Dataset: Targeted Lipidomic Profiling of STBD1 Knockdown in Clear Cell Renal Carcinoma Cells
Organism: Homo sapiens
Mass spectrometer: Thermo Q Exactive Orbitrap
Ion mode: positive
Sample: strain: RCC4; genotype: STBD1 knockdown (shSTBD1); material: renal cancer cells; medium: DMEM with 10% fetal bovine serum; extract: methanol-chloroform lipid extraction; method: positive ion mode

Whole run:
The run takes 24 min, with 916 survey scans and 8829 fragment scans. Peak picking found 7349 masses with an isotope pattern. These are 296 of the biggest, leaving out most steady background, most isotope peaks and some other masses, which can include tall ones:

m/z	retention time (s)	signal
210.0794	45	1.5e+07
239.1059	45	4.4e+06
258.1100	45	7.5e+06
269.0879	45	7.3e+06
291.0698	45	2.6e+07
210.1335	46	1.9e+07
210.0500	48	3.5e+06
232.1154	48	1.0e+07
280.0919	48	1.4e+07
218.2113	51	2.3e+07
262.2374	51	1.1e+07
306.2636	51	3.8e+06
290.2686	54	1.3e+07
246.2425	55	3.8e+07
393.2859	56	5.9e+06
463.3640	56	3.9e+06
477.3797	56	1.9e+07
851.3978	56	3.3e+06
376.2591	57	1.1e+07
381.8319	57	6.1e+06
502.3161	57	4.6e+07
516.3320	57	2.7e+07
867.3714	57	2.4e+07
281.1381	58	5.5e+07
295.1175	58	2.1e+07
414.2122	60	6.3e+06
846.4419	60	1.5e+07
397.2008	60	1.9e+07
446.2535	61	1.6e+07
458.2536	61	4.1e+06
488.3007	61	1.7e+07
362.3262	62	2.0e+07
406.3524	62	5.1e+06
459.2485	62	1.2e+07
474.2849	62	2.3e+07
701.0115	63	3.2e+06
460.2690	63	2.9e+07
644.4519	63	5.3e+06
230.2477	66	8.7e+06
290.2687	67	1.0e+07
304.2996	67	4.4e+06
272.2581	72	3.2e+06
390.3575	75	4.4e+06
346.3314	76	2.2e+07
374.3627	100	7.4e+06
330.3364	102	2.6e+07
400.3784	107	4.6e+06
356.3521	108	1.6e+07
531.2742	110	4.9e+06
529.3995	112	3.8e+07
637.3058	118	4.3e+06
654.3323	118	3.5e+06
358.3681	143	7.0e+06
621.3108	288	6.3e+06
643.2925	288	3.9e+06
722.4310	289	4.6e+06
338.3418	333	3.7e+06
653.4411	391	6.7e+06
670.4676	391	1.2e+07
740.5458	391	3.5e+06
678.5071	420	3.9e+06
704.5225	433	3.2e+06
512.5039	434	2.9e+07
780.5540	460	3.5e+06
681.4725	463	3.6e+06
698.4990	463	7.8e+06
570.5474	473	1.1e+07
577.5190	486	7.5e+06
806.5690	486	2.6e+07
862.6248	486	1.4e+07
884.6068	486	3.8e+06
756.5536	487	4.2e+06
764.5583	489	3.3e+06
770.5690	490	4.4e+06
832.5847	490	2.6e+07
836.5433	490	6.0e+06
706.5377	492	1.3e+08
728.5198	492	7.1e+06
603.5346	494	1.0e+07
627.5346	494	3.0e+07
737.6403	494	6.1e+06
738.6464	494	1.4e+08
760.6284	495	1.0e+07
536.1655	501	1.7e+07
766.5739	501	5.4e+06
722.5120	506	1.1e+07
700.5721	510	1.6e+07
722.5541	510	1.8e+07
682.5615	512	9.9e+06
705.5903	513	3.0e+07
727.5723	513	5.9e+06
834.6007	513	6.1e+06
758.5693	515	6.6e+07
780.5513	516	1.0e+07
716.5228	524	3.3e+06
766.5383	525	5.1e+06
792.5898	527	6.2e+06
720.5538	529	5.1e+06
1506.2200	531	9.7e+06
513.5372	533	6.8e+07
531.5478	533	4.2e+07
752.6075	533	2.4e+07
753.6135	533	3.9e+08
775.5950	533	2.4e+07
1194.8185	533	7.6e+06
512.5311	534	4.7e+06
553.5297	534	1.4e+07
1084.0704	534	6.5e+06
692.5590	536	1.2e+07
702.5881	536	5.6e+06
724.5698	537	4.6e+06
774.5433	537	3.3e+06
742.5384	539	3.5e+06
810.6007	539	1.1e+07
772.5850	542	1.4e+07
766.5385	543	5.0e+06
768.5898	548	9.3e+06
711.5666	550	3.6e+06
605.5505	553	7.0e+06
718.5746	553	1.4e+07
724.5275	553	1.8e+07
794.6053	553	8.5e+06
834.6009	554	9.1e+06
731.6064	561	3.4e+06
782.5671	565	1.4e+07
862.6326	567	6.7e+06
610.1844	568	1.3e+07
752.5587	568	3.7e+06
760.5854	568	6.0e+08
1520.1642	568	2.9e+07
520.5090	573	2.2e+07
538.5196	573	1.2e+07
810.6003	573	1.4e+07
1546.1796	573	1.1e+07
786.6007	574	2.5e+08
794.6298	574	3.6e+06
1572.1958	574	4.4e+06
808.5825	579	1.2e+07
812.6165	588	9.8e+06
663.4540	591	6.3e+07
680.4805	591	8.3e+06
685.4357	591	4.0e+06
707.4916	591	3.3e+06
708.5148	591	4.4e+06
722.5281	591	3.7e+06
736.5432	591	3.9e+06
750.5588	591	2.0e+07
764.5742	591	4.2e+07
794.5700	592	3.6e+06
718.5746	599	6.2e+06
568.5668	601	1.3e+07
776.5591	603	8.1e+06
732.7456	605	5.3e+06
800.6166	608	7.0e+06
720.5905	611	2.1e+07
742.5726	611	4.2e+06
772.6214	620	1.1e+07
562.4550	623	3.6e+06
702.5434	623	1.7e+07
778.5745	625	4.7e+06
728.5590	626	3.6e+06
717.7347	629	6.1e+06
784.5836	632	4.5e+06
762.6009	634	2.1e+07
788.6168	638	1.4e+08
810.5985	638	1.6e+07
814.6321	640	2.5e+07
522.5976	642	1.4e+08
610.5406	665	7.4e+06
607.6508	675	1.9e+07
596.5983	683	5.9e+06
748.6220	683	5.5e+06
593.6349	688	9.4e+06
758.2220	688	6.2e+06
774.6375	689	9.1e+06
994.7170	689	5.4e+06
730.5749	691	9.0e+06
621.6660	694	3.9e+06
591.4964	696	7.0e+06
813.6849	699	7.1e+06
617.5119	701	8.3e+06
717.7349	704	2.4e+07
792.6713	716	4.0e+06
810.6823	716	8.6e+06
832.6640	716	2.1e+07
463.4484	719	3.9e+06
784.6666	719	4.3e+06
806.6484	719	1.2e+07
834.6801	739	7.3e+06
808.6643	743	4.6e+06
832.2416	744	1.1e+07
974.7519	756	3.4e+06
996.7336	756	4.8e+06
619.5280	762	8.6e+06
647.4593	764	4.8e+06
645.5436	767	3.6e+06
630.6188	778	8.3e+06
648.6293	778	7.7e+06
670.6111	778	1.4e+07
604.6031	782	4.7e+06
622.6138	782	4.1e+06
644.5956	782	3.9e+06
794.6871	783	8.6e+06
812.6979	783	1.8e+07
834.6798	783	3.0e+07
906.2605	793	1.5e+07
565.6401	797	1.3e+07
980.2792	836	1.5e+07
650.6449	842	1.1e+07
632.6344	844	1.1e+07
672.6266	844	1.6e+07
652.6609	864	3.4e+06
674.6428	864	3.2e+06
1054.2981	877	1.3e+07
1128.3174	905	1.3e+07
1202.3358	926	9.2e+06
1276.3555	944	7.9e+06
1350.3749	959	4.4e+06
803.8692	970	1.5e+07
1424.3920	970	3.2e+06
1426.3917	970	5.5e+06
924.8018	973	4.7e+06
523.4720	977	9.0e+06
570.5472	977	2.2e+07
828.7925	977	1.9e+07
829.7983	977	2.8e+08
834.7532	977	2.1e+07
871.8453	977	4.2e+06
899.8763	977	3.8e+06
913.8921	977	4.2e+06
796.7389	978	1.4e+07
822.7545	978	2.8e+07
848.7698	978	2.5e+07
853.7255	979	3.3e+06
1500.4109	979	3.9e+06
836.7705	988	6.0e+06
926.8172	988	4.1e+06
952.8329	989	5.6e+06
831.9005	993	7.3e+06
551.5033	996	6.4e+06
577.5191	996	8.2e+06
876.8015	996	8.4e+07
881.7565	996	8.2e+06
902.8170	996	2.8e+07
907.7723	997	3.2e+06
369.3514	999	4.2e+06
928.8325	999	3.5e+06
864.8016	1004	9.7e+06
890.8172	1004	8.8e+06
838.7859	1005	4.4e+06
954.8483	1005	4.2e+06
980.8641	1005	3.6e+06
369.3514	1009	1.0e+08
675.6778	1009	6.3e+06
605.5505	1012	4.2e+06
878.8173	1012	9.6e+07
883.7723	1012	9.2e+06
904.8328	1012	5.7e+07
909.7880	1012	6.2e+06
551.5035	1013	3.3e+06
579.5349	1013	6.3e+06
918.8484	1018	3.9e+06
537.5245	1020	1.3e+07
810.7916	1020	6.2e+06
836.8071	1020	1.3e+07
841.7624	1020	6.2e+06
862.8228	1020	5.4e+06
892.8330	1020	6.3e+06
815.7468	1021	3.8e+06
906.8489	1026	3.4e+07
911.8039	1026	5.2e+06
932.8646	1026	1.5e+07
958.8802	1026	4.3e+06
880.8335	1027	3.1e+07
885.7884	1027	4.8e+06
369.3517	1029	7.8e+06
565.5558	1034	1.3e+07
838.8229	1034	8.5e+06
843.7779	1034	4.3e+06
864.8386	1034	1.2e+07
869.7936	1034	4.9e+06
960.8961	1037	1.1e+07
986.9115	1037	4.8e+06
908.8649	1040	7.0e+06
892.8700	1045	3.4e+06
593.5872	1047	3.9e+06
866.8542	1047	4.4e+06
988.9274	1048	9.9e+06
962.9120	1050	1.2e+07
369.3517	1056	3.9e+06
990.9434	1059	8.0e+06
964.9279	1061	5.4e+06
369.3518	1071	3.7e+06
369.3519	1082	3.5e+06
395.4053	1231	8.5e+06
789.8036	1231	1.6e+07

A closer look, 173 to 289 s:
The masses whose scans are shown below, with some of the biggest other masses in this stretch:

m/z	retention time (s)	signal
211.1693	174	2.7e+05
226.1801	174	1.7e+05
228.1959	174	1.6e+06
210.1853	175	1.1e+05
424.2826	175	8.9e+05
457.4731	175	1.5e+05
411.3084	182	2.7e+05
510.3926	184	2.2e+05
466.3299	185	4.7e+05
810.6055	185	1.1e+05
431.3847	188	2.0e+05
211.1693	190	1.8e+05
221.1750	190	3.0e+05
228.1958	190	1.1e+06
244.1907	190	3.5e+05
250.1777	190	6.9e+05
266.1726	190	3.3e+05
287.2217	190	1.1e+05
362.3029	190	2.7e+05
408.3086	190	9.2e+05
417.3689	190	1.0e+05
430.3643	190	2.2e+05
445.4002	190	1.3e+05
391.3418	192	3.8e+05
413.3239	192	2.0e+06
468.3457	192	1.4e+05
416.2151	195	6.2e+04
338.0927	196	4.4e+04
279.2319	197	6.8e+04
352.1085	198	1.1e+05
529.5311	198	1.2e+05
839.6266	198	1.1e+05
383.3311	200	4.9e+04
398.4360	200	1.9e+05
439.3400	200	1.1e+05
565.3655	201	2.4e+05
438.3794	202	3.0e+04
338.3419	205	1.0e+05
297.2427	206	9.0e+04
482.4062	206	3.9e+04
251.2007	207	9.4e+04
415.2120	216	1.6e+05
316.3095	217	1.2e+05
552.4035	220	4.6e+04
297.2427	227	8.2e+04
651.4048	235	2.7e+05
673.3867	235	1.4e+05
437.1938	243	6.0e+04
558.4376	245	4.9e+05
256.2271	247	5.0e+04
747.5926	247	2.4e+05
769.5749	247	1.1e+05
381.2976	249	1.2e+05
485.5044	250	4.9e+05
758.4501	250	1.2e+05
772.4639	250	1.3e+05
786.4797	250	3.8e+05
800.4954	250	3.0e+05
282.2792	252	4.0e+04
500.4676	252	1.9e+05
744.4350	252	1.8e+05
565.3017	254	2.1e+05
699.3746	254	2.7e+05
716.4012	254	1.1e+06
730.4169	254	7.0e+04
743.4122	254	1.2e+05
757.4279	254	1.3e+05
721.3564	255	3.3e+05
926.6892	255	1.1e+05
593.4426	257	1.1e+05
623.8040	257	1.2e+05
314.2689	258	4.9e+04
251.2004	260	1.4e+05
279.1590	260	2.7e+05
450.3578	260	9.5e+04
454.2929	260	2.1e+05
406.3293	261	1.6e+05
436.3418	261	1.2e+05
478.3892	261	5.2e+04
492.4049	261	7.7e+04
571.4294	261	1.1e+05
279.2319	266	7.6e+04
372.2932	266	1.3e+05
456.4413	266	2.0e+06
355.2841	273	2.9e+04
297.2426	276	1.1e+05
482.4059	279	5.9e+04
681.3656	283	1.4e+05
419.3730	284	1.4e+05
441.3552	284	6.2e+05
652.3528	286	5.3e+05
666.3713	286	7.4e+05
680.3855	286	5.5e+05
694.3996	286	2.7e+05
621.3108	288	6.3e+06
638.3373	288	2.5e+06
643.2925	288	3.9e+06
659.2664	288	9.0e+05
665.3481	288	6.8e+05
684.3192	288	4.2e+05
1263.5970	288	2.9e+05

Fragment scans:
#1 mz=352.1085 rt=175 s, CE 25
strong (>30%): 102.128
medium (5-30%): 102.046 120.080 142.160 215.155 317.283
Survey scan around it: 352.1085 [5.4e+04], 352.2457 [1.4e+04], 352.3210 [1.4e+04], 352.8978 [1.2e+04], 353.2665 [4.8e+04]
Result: Candidate ion formulas, none certain: C9H22NO13+ 0.20. By mass alone: 142.160 C9H20N+, 102.128 C6H16N+.

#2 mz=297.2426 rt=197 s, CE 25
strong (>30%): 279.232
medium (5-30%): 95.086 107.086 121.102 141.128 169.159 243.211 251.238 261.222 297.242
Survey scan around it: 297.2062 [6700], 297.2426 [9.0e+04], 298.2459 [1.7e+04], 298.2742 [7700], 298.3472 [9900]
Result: Ion formula C18H33O3+; adduct and structure open.
Fragment ions:
  297.242: precursor
  279.232: C18H31O2+ (H2O lost)
  261.222: C18H29O+ (2 H2O lost)
  251.238: C17H31O+ (CH2O2 lost)
  169.159: C11H21O+ (C7H12O2 lost)
  141.128: C9H17O+ (C9H16O2 lost)
  121.102: C9H13+ (C9H20O3 lost)
  107.086: C8H11+ (C10H22O3 lost)
  95.086: C7H11+

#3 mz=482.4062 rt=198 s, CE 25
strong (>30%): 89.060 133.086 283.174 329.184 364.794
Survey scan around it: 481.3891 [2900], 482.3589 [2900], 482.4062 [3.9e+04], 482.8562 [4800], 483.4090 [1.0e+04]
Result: C25H56NO7+; most likely C25H52O7 as [M+NH4]+. No structure assigned. This scan alone may not settle the call.

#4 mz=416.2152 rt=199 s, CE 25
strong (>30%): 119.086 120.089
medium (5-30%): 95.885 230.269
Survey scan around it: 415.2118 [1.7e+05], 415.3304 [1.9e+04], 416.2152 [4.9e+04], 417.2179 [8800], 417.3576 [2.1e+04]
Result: Ion formula probably C24H31O6+. What was isolated is the M+1 isotope of that ion.

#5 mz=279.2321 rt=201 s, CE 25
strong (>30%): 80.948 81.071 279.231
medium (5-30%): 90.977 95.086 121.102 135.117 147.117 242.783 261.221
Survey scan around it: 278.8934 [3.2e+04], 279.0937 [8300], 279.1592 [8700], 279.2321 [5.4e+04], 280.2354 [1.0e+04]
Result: By mass alone: 147.117 C11H15+, 121.102 C9H13+, 95.086 C7H11+, 81.071 C6H9+. The spectrum may be mixed.

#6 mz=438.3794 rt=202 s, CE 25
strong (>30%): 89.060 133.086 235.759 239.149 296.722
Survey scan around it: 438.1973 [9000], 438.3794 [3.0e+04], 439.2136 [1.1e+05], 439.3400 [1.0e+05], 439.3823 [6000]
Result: Ion formula C23H52NO6+; adduct and structure open. This scan alone may not settle the call.

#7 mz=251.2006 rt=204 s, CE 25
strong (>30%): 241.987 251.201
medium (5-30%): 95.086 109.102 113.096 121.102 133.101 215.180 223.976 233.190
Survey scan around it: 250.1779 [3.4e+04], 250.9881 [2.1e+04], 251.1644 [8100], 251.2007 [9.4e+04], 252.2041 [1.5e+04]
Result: Ion formula C16H27O2+; adduct and structure open.
Fragment ions:
  251.201: precursor
  233.190: C16H25O+ (H2O lost)
  215.180: C16H23+ (2 H2O lost)
  133.101: C10H13+ (C6H14O2 lost)
  121.102: C9H13+ (C7H14O2 lost)
  113.096: C7H13O+ (C9H14O lost)
  109.102: C8H13+ (C8H14O2 lost)
  95.086: C7H11+ (C9H16O2 lost)

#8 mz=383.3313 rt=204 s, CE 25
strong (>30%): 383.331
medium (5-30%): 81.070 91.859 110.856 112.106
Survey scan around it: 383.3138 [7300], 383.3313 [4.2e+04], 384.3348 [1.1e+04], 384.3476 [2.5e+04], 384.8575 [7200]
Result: Ion formula probably C27H43O+. This scan alone may not settle the call.

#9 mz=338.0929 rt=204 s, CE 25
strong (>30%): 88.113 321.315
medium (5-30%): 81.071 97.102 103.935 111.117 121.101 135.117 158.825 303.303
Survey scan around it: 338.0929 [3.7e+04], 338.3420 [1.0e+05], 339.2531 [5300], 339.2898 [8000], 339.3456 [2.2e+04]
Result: By mass alone: 135.117 C10H15+, 121.101 C9H13+, 111.117 C8H15+, 97.102 C7H13+, 88.113 C5H14N+, 81.071 C6H9+. The spectrum may be mixed.

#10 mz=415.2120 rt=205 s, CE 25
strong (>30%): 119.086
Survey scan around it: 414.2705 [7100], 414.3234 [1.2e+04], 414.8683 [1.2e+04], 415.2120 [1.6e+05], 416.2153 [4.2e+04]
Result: Ion formula probably C24H31O6+.
Fragment ions:
  119.086: C9H11+
Candidates, with the chance of each:
  47% Schizandrin, COc1cc2c(c(OC)c1OC)-c1c(cc(OC)c(OC)c1OC)CC(C)(O)C(C)C2 as [M+H-H2O]+
  6% Dimethyldibenzylidene sorbitol, Cc1ccc(C2OC3COC(c4ccc(C)c(C)c4)OC3C(C(O)CO)O2)cc1C as [M+H]+
  47% none of these

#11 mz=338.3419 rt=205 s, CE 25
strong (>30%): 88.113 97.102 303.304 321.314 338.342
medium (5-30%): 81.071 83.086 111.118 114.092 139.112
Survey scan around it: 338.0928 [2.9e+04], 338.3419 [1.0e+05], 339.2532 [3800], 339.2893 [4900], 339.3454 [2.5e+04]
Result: Likely the lipid FA 22:1 amide (C22H43NO, [M+H]+).
Fragment ions:
  338.342: precursor
  139.112: C9H15O+ (C13H29N lost)
  114.092: C6H12NO+
  111.118: C8H15+
  97.102: C7H13+
  88.113: C5H14N+
  83.086: C6H11+
  81.071: C6H9+

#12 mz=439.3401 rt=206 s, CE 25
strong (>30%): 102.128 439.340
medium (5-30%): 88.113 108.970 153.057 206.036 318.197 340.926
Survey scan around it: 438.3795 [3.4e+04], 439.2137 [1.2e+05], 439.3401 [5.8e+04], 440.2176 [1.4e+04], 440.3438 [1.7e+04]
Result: By mass alone: 102.128 C6H16N+, 88.113 C5H14N+. The spectrum may be mixed.

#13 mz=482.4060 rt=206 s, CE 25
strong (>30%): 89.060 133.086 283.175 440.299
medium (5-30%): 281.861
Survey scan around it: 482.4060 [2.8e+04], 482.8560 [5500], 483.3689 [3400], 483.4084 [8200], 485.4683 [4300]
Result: C25H56NO7+; most likely C25H52O7 as [M+NH4]+. No structure assigned. Likely class: Organooxygen compounds. This scan alone may not settle the call.
Candidates for C25H52O7 [M+NH4]+, with the chance of each:
  25% CCCCCCCCCCCCCOCCOCCOCCOCCOCCOCCO
  5% CCCCCCCCCCCC(C)OCCOCCOCCOCCOCCOCCO (in silico)
  70% none of these

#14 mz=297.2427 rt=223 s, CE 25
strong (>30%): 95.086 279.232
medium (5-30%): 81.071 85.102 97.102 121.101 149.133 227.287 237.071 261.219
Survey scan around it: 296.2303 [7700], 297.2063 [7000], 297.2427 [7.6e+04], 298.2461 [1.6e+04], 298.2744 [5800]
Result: Ion formula C18H33O3+; adduct and structure open.
Fragment ions:
  279.232: C18H31O2+ (H2O lost)
  149.133: C11H17+ (C7H16O3 lost)
  121.101: C9H13+ (C9H20O3 lost)
  97.102: C7H13+
  95.086: C7H11+
  85.102: C6H13+
  81.071: C6H9+

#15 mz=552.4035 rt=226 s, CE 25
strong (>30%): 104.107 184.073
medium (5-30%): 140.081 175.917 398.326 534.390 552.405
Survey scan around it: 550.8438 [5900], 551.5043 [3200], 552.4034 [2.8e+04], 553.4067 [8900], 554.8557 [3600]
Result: Fragments are those of a lysophosphatidylcholine. Mass fits LPC 20:0, C28H58NO7P, as [M+H]+.
Fragment ions:
  552.405: precursor
  104.107: C5H14NO+

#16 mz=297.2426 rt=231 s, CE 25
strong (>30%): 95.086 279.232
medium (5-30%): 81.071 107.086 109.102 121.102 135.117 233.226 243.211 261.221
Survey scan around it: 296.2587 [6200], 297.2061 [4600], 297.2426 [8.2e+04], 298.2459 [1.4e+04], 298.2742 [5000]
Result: Ion formula C18H33O3+; adduct and structure open.
Fragment ions:
  279.232: C18H31O2+ (H2O lost)
  243.211: C18H27+ (3 H2O lost)
  135.117: C10H15+ (C8H18O3 lost)
  121.102: C9H13+ (C9H20O3 lost)
  109.102: C8H13+ (C10H20O3 lost)
  107.086: C8H11+ (C10H22O3 lost)
  95.086: C7H11+
  81.071: C6H9+

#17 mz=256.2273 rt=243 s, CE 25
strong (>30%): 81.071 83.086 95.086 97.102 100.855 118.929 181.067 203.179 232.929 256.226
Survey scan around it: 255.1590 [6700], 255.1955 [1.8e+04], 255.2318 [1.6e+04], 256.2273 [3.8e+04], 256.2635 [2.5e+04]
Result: Ion formula C15H30NO2+; adduct and structure open.
Fragment ions:
  256.226: precursor
  97.102: C7H13+ (C8H17NO2 lost)
  95.086: C7H11+ (C8H19NO2 lost)
  83.086: C6H11+ (C9H19NO2 lost)
  81.071: C6H9+ (C9H21NO2 lost)

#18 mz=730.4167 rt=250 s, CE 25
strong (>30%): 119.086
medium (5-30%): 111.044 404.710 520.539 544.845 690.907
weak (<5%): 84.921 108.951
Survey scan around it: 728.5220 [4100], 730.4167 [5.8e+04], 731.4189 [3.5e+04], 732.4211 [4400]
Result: Ion formula probably C40H60NO11+.
Fragment ions:
  119.086: C9H11+
  111.044: C6H7O2+

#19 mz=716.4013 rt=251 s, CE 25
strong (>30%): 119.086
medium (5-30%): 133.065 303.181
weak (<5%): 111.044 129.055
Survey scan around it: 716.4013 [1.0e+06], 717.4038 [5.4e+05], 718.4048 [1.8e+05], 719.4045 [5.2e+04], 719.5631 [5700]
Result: By mass alone: 133.065 C9H9O+, 119.086 C9H11+.

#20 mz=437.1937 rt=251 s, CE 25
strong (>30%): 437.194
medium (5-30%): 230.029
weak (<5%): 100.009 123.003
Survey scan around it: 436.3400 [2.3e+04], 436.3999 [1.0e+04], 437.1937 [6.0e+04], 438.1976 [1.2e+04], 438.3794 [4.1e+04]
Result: Ion formula probably C24H30NaO6+. Another ion of the same compound would help confirm this.

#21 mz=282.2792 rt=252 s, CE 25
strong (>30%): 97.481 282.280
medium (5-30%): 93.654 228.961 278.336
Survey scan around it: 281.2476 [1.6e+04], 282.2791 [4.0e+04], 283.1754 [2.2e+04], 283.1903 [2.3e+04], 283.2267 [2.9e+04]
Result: Ion formula C18H36NO+; adduct and structure open. This scan alone may not settle the call. Much of the strong signal is not assigned to this ion.

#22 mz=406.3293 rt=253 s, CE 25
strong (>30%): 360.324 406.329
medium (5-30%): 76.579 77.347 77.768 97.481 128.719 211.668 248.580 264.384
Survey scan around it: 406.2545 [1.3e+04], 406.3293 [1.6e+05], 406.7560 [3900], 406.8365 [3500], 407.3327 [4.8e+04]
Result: Ion formula probably C23H45NNaO3+. This scan alone may not settle the call.

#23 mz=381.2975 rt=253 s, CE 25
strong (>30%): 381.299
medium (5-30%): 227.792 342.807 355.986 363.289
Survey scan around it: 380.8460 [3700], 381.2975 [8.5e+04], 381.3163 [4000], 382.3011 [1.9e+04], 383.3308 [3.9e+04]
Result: Ion formula probably C21H42NaO4+.

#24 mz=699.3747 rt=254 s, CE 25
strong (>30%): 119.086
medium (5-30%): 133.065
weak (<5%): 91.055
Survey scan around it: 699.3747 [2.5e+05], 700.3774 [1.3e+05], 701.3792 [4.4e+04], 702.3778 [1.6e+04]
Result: By mass alone: 133.065 C9H9O+, 119.086 C9H11+.

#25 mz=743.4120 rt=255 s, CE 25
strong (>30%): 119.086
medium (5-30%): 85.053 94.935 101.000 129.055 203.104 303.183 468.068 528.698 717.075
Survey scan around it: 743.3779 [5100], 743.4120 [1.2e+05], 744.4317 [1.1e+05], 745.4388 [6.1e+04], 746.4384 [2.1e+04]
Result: By mass alone: 129.055 C6H9O3+, 119.086 C9H11+.

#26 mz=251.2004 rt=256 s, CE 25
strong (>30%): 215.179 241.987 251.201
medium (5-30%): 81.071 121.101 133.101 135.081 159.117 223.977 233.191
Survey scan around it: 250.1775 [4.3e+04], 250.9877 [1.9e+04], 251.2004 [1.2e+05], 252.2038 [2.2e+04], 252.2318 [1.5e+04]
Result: Ion formula C16H27O2+; adduct and structure open.
Fragment ions:
  251.201: precursor
  233.191: C16H25O+ (H2O lost)
  135.081: C9H11O+ (C7H16O lost)
  133.101: C10H13+ (C6H14O2 lost)
  121.101: C9H13+ (C7H14O2 lost)
  81.071: C6H9+ (C10H18O2 lost)

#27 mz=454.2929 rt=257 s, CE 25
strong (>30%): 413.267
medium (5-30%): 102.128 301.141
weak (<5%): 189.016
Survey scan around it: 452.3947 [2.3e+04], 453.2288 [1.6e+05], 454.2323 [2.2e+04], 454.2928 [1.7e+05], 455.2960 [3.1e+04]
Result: Ion formula probably C21H45NO7P+. This scan alone may not settle the call.

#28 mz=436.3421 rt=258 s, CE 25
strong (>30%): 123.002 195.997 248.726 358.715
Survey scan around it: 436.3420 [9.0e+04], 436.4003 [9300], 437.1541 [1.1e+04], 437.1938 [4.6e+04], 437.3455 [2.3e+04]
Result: Ion formula probably C26H46NO4+. Much of the strong signal is not assigned to this ion.

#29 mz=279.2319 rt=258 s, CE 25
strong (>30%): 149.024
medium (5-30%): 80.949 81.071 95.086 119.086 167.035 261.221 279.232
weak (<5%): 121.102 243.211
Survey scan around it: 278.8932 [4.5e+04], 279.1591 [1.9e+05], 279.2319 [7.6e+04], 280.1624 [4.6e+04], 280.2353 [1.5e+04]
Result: Ion formula C18H31O2+; adduct and structure open. Much of the strong signal is not assigned to this ion. The spectrum may be mixed.

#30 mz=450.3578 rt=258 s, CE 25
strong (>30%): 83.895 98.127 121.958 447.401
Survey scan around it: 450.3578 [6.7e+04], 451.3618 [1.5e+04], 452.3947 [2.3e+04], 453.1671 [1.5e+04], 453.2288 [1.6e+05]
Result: Ion formula probably C27H48NO4+. Much of the strong signal is not assigned to this ion.

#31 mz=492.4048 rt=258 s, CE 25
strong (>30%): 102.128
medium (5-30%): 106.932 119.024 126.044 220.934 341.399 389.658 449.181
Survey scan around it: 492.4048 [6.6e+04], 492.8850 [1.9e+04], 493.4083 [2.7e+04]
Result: Candidate ion formulas, none certain: C30H54NO4+ 0.15. By mass alone: 102.128 C6H16N+.

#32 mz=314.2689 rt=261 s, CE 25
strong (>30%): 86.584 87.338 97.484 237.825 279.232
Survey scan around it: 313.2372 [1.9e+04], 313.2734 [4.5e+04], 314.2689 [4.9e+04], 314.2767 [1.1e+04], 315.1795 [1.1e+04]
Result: Ion formula C18H36NO3+; adduct and structure open. Another ion of the same compound would help confirm this. Much of the strong signal is not assigned to this ion.

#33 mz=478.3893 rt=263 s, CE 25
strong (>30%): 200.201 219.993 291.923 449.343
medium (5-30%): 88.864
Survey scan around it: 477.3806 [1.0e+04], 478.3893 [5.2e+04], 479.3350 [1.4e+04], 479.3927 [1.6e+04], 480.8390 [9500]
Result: Ion formula C29H52NO4+; adduct and structure open.

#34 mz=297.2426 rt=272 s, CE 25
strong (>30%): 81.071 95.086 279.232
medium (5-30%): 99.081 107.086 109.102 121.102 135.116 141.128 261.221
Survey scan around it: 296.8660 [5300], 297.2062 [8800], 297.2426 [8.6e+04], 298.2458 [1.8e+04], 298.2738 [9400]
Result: Ion formula C18H33O3+; adduct and structure open.
Fragment ions:
  279.232: C18H31O2+ (H2O lost)
  141.128: C9H17O+ (C9H16O2 lost)
  121.102: C9H13+ (C9H20O3 lost)
  109.102: C8H13+ (C10H20O3 lost)
  107.086: C8H11+ (C10H22O3 lost)
  99.081: C6H11O+ (C12H22O2 lost)
  95.086: C7H11+
  81.071: C6H9+

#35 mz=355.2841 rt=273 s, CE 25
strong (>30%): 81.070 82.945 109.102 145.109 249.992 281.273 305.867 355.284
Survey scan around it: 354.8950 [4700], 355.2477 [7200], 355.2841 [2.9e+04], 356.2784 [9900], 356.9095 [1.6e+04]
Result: Ion formula probably C21H39O4+.

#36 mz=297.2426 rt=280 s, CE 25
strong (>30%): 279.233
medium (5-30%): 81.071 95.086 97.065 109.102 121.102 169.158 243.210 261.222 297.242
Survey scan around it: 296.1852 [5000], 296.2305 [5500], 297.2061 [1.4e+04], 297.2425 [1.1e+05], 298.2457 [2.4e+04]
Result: Ion formula C18H33O3+; adduct and structure open.
Fragment ions:
  297.242: precursor
  279.233: C18H31O2+ (H2O lost)
  261.222: C18H29O+ (2 H2O lost)
  121.102: C9H13+ (C9H20O3 lost)
  109.102: C8H13+ (C10H20O3 lost)
  97.065: C6H9O+
  95.086: C7H11+
  81.071: C6H9+

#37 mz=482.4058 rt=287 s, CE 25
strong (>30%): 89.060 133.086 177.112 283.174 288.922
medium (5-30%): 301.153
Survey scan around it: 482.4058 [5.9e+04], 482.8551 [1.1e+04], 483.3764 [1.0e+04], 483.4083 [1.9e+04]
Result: C25H56NO7+; most likely C25H52O7 as [M+NH4]+. No structure assigned.
Candidates for C25H52O7 [M+NH4]+, with the chance of each:
  28% CCCCCCCCCCCCCOCCOCCOCCOCCOCCOCCO
  6% CCCCCCCCCCCC(C)OCCOCCOCCOCCOCCOCCO (in silico)
  66% none of these

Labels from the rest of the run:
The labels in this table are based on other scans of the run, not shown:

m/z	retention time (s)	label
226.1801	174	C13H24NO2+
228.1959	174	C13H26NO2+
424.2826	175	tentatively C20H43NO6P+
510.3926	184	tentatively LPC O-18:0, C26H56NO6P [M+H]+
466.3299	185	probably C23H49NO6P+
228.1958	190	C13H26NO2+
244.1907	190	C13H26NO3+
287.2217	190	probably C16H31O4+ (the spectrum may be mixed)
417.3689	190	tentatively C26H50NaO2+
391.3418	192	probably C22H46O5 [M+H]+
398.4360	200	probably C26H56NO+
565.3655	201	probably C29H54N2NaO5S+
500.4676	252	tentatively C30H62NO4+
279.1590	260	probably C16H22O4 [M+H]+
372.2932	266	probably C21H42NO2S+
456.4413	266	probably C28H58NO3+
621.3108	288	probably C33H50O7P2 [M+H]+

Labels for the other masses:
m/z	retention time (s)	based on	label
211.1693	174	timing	probably [M+H-NH3]+ of the molecule that gives 228.1959 (C13H25NO2)
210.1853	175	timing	probably [M+H-H2O]+ of the molecule that gives 228.1959 (C13H25NO2)
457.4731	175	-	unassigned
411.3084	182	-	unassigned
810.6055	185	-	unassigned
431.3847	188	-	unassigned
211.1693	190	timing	probably [M+H-NH3]+ of the molecule that gives 228.1958 (C13H25NO2)
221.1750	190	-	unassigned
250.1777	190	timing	probably [M+Na]+ of the molecule that gives 228.1958 (C13H25NO2)
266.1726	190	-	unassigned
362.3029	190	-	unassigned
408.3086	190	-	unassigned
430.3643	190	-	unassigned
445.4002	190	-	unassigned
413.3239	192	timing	probably [M+Na]+ of the molecule that gives 391.3418 (C22H46O5)
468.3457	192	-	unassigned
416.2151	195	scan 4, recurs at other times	perhaps an isotope peak of C24H31O6+ (perhaps background, or a peak's tail)
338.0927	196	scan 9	unassigned
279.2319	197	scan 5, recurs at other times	unassigned (perhaps background, or a peak's tail)
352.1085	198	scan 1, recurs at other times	unassigned (perhaps background, or a peak's tail)
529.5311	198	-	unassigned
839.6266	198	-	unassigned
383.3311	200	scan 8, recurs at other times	tentatively C27H43O+ (perhaps background, or a peak's tail)
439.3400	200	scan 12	unassigned
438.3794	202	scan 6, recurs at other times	probably C23H52NO6+ (perhaps background, or a peak's tail)
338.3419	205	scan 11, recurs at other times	likely FA 22:1 amide, C22H43NO [M+H]+, usually a lab contaminant (perhaps background, or a peak's tail)
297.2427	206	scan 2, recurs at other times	C18H33O3+ (perhaps background, or a peak's tail)
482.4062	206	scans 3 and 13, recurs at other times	probably C25H52O7 [M+NH4]+ (perhaps background, or a peak's tail)
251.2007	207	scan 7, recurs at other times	C16H27O2+ (perhaps background, or a peak's tail)
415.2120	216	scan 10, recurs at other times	tentatively C24H31O6+ (perhaps background, or a peak's tail)
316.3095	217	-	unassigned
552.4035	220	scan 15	LPC 20:0, C28H58NO7P [M+H]+
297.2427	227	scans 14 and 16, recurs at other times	C18H33O3+ (perhaps background, or a peak's tail)
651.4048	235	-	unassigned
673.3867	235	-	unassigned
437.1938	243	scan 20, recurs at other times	tentatively C24H30NaO6+ (perhaps background, or a peak's tail)
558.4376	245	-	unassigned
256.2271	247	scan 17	C15H30NO2+
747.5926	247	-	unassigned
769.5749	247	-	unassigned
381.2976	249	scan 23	tentatively C21H42NaO4+
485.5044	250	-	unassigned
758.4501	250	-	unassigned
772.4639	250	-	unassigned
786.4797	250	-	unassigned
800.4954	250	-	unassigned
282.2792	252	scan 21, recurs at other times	probably C18H36NO+ (the spectrum may be mixed) (perhaps background, or a peak's tail)
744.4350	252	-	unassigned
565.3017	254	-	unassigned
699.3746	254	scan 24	unassigned
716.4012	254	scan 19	unassigned
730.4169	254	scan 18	tentatively C40H60NO11+
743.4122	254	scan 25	unassigned
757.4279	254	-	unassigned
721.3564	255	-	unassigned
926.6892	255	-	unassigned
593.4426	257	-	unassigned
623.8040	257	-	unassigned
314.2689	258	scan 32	probably C18H36NO3+ (the spectrum may be mixed)
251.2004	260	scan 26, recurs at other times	C16H27O2+ (perhaps background, or a peak's tail)
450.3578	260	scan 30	tentatively C27H48NO4+ (the spectrum may be mixed)
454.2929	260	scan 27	tentatively C21H45NO7P+
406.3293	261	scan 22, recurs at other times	tentatively C23H45NNaO3+ (perhaps background, or a peak's tail)
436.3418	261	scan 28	tentatively C26H46NO4+ (the spectrum may be mixed)
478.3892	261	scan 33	probably C29H52NO4+
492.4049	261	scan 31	unassigned
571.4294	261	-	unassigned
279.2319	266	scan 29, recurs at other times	probably C18H31O2+ (the spectrum may be mixed) (perhaps background, or a peak's tail)
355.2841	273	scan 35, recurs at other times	tentatively C21H39O4+ (perhaps background, or a peak's tail)
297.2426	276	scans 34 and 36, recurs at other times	C18H33O3+ (perhaps background, or a peak's tail)
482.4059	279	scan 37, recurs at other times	probably C25H52O7 [M+NH4]+ (perhaps background, or a peak's tail)
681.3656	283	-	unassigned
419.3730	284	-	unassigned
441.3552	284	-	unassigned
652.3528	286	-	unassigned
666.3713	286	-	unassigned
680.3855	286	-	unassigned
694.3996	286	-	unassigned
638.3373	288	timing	probably [M+NH4]+ of the molecule that gives 621.3108 (C33H50O7P2)
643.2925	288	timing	probably [M+Na]+ of the molecule that gives 621.3108 (C33H50O7P2)
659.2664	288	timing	probably [M+K]+ of the molecule that gives 621.3108 (C33H50O7P2)
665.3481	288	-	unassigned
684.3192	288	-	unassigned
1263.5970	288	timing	probably [2M+Na]+ of the molecule that gives 621.3108 (C33H50O7P2)

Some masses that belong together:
- At 174 s, 3 masses probably come from one molecule, C13H25NO2: 228.1959 [M+H]+, 210.1853 [M+H-H2O]+ and 211.1693 [M+H-NH3]+.
- At 190 s, 3 masses probably come from one molecule, C13H25NO2: 228.1958 [M+H]+, 250.1777 [M+Na]+ and 211.1693 [M+H-NH3]+.
- At 192 s, 2 masses probably come from one molecule, C22H46O5: 391.3418 [M+H]+ and 413.3239 [M+Na]+.
- At 288 s, 5 masses probably come from one molecule, C33H50O7P2: 621.3108 [M+H]+, 643.2925 [M+Na]+, 638.3373 [M+NH4]+, 659.2664 [M+K]+ and 1263.5970 [2M+Na]+.